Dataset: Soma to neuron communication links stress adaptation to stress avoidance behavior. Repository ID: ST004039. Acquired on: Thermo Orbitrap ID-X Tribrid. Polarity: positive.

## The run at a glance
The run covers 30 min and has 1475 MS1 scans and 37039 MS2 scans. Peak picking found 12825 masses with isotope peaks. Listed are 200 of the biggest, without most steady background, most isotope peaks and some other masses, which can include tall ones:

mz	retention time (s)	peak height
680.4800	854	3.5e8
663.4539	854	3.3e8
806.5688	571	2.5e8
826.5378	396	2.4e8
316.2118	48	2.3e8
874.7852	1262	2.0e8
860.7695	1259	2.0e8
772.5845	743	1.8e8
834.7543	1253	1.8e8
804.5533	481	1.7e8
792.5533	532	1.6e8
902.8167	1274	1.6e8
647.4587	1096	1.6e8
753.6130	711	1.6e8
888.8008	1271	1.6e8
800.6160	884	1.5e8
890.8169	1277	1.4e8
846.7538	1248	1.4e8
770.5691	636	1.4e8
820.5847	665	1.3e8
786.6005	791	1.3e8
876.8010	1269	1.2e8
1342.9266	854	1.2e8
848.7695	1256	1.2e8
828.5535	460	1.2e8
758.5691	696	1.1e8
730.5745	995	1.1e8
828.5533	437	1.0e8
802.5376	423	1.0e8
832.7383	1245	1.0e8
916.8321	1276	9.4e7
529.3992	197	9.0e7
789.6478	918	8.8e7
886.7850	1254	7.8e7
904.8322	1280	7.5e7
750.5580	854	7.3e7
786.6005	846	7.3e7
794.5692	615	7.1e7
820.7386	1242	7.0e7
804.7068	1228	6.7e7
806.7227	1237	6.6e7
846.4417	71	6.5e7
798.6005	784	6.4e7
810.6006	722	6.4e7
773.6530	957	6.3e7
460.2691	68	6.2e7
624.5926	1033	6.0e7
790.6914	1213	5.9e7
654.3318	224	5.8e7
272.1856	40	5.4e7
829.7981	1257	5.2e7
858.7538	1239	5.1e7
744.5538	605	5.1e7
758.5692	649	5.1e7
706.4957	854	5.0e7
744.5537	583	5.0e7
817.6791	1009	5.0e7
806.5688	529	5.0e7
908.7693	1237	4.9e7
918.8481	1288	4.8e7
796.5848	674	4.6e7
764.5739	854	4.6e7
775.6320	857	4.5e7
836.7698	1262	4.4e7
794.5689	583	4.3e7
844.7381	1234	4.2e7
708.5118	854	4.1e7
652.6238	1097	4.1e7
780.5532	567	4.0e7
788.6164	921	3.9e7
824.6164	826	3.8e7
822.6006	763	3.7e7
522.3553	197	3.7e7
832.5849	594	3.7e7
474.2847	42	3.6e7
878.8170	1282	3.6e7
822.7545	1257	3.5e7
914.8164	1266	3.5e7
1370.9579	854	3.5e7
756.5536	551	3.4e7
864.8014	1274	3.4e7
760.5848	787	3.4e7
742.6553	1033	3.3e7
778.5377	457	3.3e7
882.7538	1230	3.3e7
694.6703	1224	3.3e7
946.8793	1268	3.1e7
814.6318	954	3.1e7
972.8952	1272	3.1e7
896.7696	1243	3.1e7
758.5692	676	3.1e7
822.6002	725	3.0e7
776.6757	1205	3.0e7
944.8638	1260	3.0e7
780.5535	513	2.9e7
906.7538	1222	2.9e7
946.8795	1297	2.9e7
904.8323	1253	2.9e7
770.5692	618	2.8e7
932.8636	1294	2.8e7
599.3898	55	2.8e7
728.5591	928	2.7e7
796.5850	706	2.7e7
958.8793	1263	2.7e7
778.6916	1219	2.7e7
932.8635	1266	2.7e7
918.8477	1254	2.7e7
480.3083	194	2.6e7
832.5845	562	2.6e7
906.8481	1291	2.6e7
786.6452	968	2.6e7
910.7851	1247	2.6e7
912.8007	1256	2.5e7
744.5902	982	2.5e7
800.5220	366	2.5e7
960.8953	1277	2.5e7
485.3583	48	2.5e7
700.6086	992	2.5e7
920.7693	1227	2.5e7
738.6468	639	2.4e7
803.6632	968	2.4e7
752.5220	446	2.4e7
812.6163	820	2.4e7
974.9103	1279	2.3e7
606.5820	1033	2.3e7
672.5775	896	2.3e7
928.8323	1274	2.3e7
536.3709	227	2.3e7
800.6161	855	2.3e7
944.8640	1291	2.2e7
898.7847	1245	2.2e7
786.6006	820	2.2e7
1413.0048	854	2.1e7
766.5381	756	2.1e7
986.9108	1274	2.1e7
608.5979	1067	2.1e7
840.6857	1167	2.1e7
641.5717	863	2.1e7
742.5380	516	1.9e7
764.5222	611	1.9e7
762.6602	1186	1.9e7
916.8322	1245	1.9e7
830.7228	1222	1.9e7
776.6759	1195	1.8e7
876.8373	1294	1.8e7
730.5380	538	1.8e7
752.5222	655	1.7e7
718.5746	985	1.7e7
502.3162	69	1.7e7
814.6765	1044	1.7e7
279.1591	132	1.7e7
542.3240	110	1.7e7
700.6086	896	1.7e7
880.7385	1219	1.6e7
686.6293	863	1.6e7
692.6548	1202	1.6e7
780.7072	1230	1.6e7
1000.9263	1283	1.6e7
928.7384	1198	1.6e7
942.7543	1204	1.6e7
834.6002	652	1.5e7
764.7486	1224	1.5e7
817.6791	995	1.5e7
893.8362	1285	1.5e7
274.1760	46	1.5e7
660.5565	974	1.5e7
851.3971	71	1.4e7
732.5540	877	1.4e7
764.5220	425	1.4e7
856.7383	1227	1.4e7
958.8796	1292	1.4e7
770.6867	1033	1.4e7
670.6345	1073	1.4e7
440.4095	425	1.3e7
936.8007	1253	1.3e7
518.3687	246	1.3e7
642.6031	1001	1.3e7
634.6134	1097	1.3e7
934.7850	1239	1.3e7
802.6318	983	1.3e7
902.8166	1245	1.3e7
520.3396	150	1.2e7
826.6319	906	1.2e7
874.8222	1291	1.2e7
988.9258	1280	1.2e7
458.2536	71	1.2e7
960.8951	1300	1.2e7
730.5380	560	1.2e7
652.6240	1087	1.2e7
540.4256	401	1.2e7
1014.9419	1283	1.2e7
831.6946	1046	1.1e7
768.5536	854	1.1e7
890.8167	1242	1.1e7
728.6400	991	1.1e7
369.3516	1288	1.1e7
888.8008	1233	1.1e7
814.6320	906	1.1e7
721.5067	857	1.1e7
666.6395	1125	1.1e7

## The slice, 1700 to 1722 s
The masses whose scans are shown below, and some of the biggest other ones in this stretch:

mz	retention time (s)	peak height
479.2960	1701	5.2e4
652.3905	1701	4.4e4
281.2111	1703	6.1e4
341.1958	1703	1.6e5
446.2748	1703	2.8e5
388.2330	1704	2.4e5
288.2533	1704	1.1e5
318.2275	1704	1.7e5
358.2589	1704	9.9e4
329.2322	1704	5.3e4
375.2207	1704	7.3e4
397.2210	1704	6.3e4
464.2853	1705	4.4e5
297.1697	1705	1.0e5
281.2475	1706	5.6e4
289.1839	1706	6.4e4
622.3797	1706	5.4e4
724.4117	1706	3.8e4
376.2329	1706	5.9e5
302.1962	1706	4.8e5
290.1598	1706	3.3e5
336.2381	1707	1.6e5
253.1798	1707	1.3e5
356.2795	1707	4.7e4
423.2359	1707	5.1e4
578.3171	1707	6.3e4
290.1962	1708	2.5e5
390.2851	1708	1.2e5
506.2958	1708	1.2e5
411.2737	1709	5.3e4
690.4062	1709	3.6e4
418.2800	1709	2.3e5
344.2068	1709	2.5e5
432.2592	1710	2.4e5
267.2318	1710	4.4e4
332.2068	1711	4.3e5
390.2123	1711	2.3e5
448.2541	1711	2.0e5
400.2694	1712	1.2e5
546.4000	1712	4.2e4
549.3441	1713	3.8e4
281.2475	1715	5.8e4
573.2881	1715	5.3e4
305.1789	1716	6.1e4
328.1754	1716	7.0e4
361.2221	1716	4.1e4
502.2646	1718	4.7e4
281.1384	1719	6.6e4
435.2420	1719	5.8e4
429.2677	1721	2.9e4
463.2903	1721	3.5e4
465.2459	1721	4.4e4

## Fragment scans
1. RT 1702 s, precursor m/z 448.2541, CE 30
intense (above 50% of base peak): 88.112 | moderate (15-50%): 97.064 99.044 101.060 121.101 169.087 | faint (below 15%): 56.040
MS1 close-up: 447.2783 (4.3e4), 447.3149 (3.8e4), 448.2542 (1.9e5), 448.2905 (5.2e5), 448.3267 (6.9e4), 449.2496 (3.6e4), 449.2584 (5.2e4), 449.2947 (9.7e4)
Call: Best ion formula, uncertain: C21H38NO9+. The spectrum may be mixed.
Assigned peaks: 88.112 C5H14N+; 97.064 C6H9O+; 99.044 C5H7O2+; 101.060 C5H9O2+; 121.101 C9H13+

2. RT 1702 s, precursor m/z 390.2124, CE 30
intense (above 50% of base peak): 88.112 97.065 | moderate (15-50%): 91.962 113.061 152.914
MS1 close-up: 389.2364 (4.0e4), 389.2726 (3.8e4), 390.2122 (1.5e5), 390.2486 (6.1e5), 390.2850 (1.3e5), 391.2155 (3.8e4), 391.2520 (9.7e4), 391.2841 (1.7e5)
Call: Best ion formula, uncertain: C18H32NO8+. A better scan would help confirm this. The spectrum may be mixed.
Assigned peaks: 97.065 C6H9O+

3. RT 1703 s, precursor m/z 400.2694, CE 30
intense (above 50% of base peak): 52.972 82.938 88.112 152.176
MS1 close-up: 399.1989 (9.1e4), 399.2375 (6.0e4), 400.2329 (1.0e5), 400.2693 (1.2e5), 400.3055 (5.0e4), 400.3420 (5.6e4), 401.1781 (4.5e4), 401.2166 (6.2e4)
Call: Best ion formula, uncertain: C21H38NO6+. Much of the strong signal is not assigned to this ion. The spectrum may be mixed.

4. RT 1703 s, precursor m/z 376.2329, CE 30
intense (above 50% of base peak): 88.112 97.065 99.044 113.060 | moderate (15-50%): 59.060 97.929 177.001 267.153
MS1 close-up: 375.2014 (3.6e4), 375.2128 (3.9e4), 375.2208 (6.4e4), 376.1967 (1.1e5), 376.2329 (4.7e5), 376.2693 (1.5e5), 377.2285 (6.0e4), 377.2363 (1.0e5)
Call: Best ion formula, uncertain: C18H34NO7+. A better scan would help confirm this.
Assigned peaks: 88.112 C5H14N+; 97.065 C6H9O+; 99.044 C5H7O2+; 113.060 C6H9O2+

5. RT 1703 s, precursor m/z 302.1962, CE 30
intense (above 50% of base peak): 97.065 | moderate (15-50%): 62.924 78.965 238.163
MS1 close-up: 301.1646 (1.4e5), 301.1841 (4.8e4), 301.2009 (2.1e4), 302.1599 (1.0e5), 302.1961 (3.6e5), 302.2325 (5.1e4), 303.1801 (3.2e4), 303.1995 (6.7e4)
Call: Best ion formula, uncertain: C15H28NO5+.

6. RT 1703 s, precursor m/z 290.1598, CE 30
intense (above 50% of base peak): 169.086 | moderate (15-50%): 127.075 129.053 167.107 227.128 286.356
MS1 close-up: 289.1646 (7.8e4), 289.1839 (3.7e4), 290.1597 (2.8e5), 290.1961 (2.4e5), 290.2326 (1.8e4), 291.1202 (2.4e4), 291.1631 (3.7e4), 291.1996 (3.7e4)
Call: Ion C13H24NO6+, likely [M+NH4]+ of C13H20O6; structure open.
Assigned peaks: 127.075 C7H11O2+; 167.107 C10H15O2+; 169.086 C9H13O3+; 227.128 C12H19O4+ loss of CH5NO2

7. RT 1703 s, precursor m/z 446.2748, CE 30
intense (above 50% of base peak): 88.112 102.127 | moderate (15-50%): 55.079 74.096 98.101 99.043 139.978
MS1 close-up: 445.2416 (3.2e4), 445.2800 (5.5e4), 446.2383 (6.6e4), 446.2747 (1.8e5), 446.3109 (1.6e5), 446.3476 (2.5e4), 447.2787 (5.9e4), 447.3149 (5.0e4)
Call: Best ion formula, uncertain: C22H40NO8+. A better scan would help confirm this. The spectrum may be mixed.
Assigned peaks: 74.096 C4H12N+; 88.112 C5H14N+; 99.043 C5H7O2+; 102.127 C6H16N+

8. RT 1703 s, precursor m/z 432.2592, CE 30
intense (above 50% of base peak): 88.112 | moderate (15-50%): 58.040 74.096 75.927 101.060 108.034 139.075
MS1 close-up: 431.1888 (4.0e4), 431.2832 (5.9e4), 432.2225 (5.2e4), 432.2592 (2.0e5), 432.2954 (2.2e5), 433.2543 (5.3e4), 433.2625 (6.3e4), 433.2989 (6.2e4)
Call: Low-mass fragments fit 139.075 C8H11O2+, 101.060 C5H9O2+, 88.112 C5H14N+, 74.096 C4H12N+. The spectrum may be mixed.

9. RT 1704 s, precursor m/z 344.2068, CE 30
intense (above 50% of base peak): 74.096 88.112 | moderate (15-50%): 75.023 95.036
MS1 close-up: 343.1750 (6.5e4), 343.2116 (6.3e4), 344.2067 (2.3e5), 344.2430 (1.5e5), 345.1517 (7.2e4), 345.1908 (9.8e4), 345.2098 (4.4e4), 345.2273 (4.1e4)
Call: Best ion formula, uncertain: C17H30NO6+. A better scan would help confirm this. The spectrum may be mixed.
Assigned peaks: 74.096 C4H12N+; 88.112 C5H14N+; 95.036 C5H5NO+•

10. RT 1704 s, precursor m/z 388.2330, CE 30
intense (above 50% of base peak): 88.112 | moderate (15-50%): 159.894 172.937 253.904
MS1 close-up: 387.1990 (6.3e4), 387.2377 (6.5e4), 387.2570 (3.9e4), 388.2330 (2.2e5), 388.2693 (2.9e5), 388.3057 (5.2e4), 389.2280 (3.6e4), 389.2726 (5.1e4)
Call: Best ion formula, uncertain: C19H34NO7+. A better scan would help confirm this. The spectrum may be mixed.
Assigned peaks: 88.112 C5H14N+

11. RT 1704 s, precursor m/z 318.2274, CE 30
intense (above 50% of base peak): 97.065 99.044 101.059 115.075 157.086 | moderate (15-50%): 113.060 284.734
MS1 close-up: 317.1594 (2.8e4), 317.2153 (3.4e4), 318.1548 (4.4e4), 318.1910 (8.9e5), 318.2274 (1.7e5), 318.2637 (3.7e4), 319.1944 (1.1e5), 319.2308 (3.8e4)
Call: Best ion formula, uncertain: C16H32NO5+. The spectrum may be mixed.
Assigned peaks: 97.065 C6H9O+; 99.044 C5H7O2+; 101.059 C5H9O2+; 113.060 C6H9O2+; 115.075 C6H11O2+; 157.086 C8H13O3+

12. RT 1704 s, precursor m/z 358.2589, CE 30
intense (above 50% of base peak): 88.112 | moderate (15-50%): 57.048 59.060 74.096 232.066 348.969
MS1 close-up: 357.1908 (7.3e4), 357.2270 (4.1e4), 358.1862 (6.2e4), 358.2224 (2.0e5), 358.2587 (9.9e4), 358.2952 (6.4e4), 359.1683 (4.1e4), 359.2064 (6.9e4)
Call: Best ion formula, uncertain: C19H36NO5+. A better scan would help confirm this. The spectrum may be mixed.
Assigned peaks: 74.096 C4H12N+; 88.112 C5H14N+

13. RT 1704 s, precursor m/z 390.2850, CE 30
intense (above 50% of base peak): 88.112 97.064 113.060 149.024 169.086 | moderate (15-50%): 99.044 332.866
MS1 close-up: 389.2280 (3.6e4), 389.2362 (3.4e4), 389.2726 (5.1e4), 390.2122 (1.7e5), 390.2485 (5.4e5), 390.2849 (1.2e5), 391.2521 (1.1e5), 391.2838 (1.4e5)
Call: Best ion formula, uncertain: C20H40NO6+. The spectrum may be mixed.
Assigned peaks: 88.112 C5H14N+; 97.064 C6H9O+; 99.044 C5H7O2+; 113.060 C6H9O2+; 149.024 C8H5O3+; 169.086 C9H13O3+

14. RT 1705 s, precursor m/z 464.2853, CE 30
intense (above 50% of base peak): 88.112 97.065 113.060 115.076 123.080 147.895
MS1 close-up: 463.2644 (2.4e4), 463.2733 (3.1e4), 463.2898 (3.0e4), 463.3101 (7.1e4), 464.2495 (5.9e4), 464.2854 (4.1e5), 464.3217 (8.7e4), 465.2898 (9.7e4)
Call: Best ion formula, uncertain: C22H42NO9+. A better scan would help confirm this.
Assigned peaks: 97.065 C6H9O+; 113.060 C6H9O2+; 115.076 C6H11O2+; 123.080 C8H11O+

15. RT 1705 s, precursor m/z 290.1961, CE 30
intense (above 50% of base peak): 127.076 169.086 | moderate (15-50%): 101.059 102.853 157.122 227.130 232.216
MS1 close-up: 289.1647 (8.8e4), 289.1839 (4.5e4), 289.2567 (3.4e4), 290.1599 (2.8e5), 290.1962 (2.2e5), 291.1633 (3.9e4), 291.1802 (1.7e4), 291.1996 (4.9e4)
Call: Ion C14H28NO5+, likely [M+NH4]+ of C14H24O5; structure open. Much of the strong signal is not assigned to this ion. The spectrum may be mixed.

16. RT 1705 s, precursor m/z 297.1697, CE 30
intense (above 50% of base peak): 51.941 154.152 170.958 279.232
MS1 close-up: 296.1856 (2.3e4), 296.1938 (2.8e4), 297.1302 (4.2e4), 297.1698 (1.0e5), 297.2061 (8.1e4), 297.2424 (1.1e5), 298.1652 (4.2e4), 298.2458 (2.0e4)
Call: Best ion formula, uncertain: C16H25O5+. This ion alone may not settle the call. Much of the strong signal is not assigned to this ion. The spectrum may be mixed.

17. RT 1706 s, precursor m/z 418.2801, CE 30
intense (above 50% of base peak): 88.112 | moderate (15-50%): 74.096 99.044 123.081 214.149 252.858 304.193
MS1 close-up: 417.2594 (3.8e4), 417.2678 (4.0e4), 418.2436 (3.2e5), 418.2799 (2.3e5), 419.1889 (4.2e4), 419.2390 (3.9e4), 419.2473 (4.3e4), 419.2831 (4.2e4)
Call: Best ion formula, uncertain: C21H40NO7+. A better scan would help confirm this. The spectrum may be mixed.
Assigned peaks: 74.096 C4H12N+; 88.112 C5H14N+; 99.044 C5H7O2+; 123.081 C8H11O+

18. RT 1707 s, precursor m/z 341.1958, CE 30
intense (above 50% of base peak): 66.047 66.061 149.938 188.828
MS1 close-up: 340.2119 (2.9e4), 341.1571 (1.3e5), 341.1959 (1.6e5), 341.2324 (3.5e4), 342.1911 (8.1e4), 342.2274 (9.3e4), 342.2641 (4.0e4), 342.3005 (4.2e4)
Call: Best ion formula, uncertain: C18H29O6+. A better scan would help confirm this. Much of the strong signal is not assigned to this ion. The spectrum may be mixed.

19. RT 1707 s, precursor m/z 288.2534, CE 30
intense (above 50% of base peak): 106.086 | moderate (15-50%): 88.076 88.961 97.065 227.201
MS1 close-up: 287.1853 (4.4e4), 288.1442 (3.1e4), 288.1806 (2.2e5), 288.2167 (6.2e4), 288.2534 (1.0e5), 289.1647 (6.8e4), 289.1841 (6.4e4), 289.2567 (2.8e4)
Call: Tentatively Lauryl diethanolamide, CCCCCCCCCCCC(=O)N(CCO)CCO or a related isomer (C16H33NO3, [M+H]+). The spectrum may be mixed.
Assigned peaks: 88.076 C4H10NO+; 97.065 C6H9O+; 106.086 C4H12NO2+; 227.201 C14H27O2+ loss of C2H7NO
Structure candidates for C16H33NO3 [M+H]+, most likely first: Lauryl diethanolamide, CCCCCCCCCCCC(=O)N(CCO)CCO 0.32; none of these 0.68

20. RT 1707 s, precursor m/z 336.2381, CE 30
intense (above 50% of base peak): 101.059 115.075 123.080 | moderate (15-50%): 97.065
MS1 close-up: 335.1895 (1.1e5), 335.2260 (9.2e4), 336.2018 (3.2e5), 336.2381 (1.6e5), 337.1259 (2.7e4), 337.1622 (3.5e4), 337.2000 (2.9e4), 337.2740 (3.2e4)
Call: Best ion formula, uncertain: C16H34NO6+. The spectrum may be mixed.
Assigned peaks: 97.065 C6H9O+; 101.059 C5H9O2+; 115.075 C6H11O2+; 123.080 C8H11O+

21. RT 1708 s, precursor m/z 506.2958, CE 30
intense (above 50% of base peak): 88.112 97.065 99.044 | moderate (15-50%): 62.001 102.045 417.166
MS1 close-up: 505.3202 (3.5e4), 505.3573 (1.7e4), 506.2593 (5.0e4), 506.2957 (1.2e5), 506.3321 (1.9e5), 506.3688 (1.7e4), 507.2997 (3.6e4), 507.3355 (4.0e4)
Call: Formula candidates: C24H44NO10+ 0.59. Assuming C24H44NO10+: peaks explained: 99.044 C5H7O2+, 97.065 C6H9O+. The spectrum may be mixed.

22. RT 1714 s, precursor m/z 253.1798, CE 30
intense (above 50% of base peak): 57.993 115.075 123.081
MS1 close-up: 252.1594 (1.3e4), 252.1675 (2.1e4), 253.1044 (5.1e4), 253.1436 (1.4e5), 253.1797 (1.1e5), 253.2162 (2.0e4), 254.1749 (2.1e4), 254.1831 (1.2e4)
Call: Composition C15H25O3+; not identified further.
Assigned peaks: 115.075 C6H11O2+; 123.081 C8H11O+

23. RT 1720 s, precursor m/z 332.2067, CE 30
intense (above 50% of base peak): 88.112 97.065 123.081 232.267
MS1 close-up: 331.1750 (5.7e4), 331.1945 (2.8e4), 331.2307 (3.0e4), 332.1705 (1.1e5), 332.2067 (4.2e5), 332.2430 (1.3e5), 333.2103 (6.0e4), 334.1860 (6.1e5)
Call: Best ion formula, uncertain: C16H30NO6+.
Assigned peaks: 88.112 C5H14N+; 97.065 C6H9O+; 123.081 C8H11O+

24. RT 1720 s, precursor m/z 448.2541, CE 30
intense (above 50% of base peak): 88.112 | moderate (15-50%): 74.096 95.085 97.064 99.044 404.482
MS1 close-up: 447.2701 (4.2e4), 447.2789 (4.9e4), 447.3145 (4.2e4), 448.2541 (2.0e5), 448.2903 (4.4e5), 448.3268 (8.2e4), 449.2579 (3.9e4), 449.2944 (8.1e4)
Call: Low-mass fragments fit 99.044 C5H7O2+, 97.064 C6H9O+, 95.085 C7H11+, 88.112 C5H14N+, 74.096 C4H12N+. The spectrum may be mixed.

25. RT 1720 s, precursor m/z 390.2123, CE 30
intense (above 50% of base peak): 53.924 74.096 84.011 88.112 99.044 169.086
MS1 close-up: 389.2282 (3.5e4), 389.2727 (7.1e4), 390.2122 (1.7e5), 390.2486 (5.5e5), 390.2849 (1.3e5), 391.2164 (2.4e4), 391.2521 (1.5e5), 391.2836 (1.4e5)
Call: Best ion formula, uncertain: C18H32NO8+. A better scan would help confirm this. The spectrum may be mixed.
Assigned peaks: 74.096 C4H12N+; 88.112 C5H14N+; 99.044 C5H7O2+; 169.086 C9H13O3+

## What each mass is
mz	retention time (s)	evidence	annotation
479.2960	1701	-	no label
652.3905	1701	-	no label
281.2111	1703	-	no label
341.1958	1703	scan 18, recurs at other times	tentatively C18H29O6+ (the spectrum may be mixed) (perhaps background, or a peak's tail)
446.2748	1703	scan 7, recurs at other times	tentatively C22H40NO8+ (the spectrum may be mixed) (perhaps background, or a peak's tail)
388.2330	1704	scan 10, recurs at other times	tentatively C19H34NO7+ (the spectrum may be mixed) (perhaps background, or a peak's tail)
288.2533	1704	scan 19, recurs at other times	tentatively Lauryl diethanolamide or an isomer, C16H33NO3 [M+H]+ (the spectrum may be mixed), usually a lab contaminant (perhaps background, or a peak's tail)
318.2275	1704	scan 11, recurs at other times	tentatively C16H32NO5+ (the spectrum may be mixed) (perhaps background, or a peak's tail)
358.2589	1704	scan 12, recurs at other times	tentatively C19H36NO5+ (the spectrum may be mixed) (perhaps background, or a peak's tail)
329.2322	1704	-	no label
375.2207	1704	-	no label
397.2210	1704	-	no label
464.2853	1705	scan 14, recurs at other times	tentatively C22H42NO9+ (perhaps background, or a peak's tail)
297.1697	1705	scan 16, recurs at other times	tentatively C16H25O5+ (the spectrum may be mixed) (perhaps background, or a peak's tail)
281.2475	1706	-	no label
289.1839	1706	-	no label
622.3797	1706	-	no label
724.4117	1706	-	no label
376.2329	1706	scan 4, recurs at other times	tentatively C18H34NO7+ (perhaps background, or a peak's tail)
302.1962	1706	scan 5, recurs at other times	tentatively C15H28NO5+ (perhaps background, or a peak's tail)
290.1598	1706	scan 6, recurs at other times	probably C13H20O6 [M+NH4]+ (perhaps background, or a peak's tail)
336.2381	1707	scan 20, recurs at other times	tentatively C16H34NO6+ (the spectrum may be mixed) (perhaps background, or a peak's tail)
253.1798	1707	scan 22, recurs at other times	C15H25O3+ (perhaps background, or a peak's tail)
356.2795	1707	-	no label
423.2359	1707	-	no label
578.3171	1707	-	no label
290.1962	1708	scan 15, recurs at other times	probably C14H24O5 [M+NH4]+ (the spectrum may be mixed) (perhaps background, or a peak's tail)
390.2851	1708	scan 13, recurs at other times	tentatively C20H40NO6+ (the spectrum may be mixed) (perhaps background, or a peak's tail)
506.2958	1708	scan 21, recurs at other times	no label (perhaps background, or a peak's tail)
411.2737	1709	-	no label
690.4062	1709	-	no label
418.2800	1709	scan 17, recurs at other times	tentatively C21H40NO7+ (the spectrum may be mixed) (perhaps background, or a peak's tail)
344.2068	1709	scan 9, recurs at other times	tentatively C17H30NO6+ (the spectrum may be mixed) (perhaps background, or a peak's tail)
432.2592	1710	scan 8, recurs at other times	no label (perhaps background, or a peak's tail)
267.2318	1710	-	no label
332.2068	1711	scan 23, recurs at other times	tentatively C16H30NO6+ (perhaps background, or a peak's tail)
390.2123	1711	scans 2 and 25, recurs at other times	tentatively C18H32NO8+ (the spectrum may be mixed) (perhaps background, or a peak's tail)
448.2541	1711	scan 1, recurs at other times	tentatively C21H38NO9+ (the spectrum may be mixed) (perhaps background, or a peak's tail)
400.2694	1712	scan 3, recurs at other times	tentatively C21H38NO6+ (the spectrum may be mixed) (perhaps background, or a peak's tail)
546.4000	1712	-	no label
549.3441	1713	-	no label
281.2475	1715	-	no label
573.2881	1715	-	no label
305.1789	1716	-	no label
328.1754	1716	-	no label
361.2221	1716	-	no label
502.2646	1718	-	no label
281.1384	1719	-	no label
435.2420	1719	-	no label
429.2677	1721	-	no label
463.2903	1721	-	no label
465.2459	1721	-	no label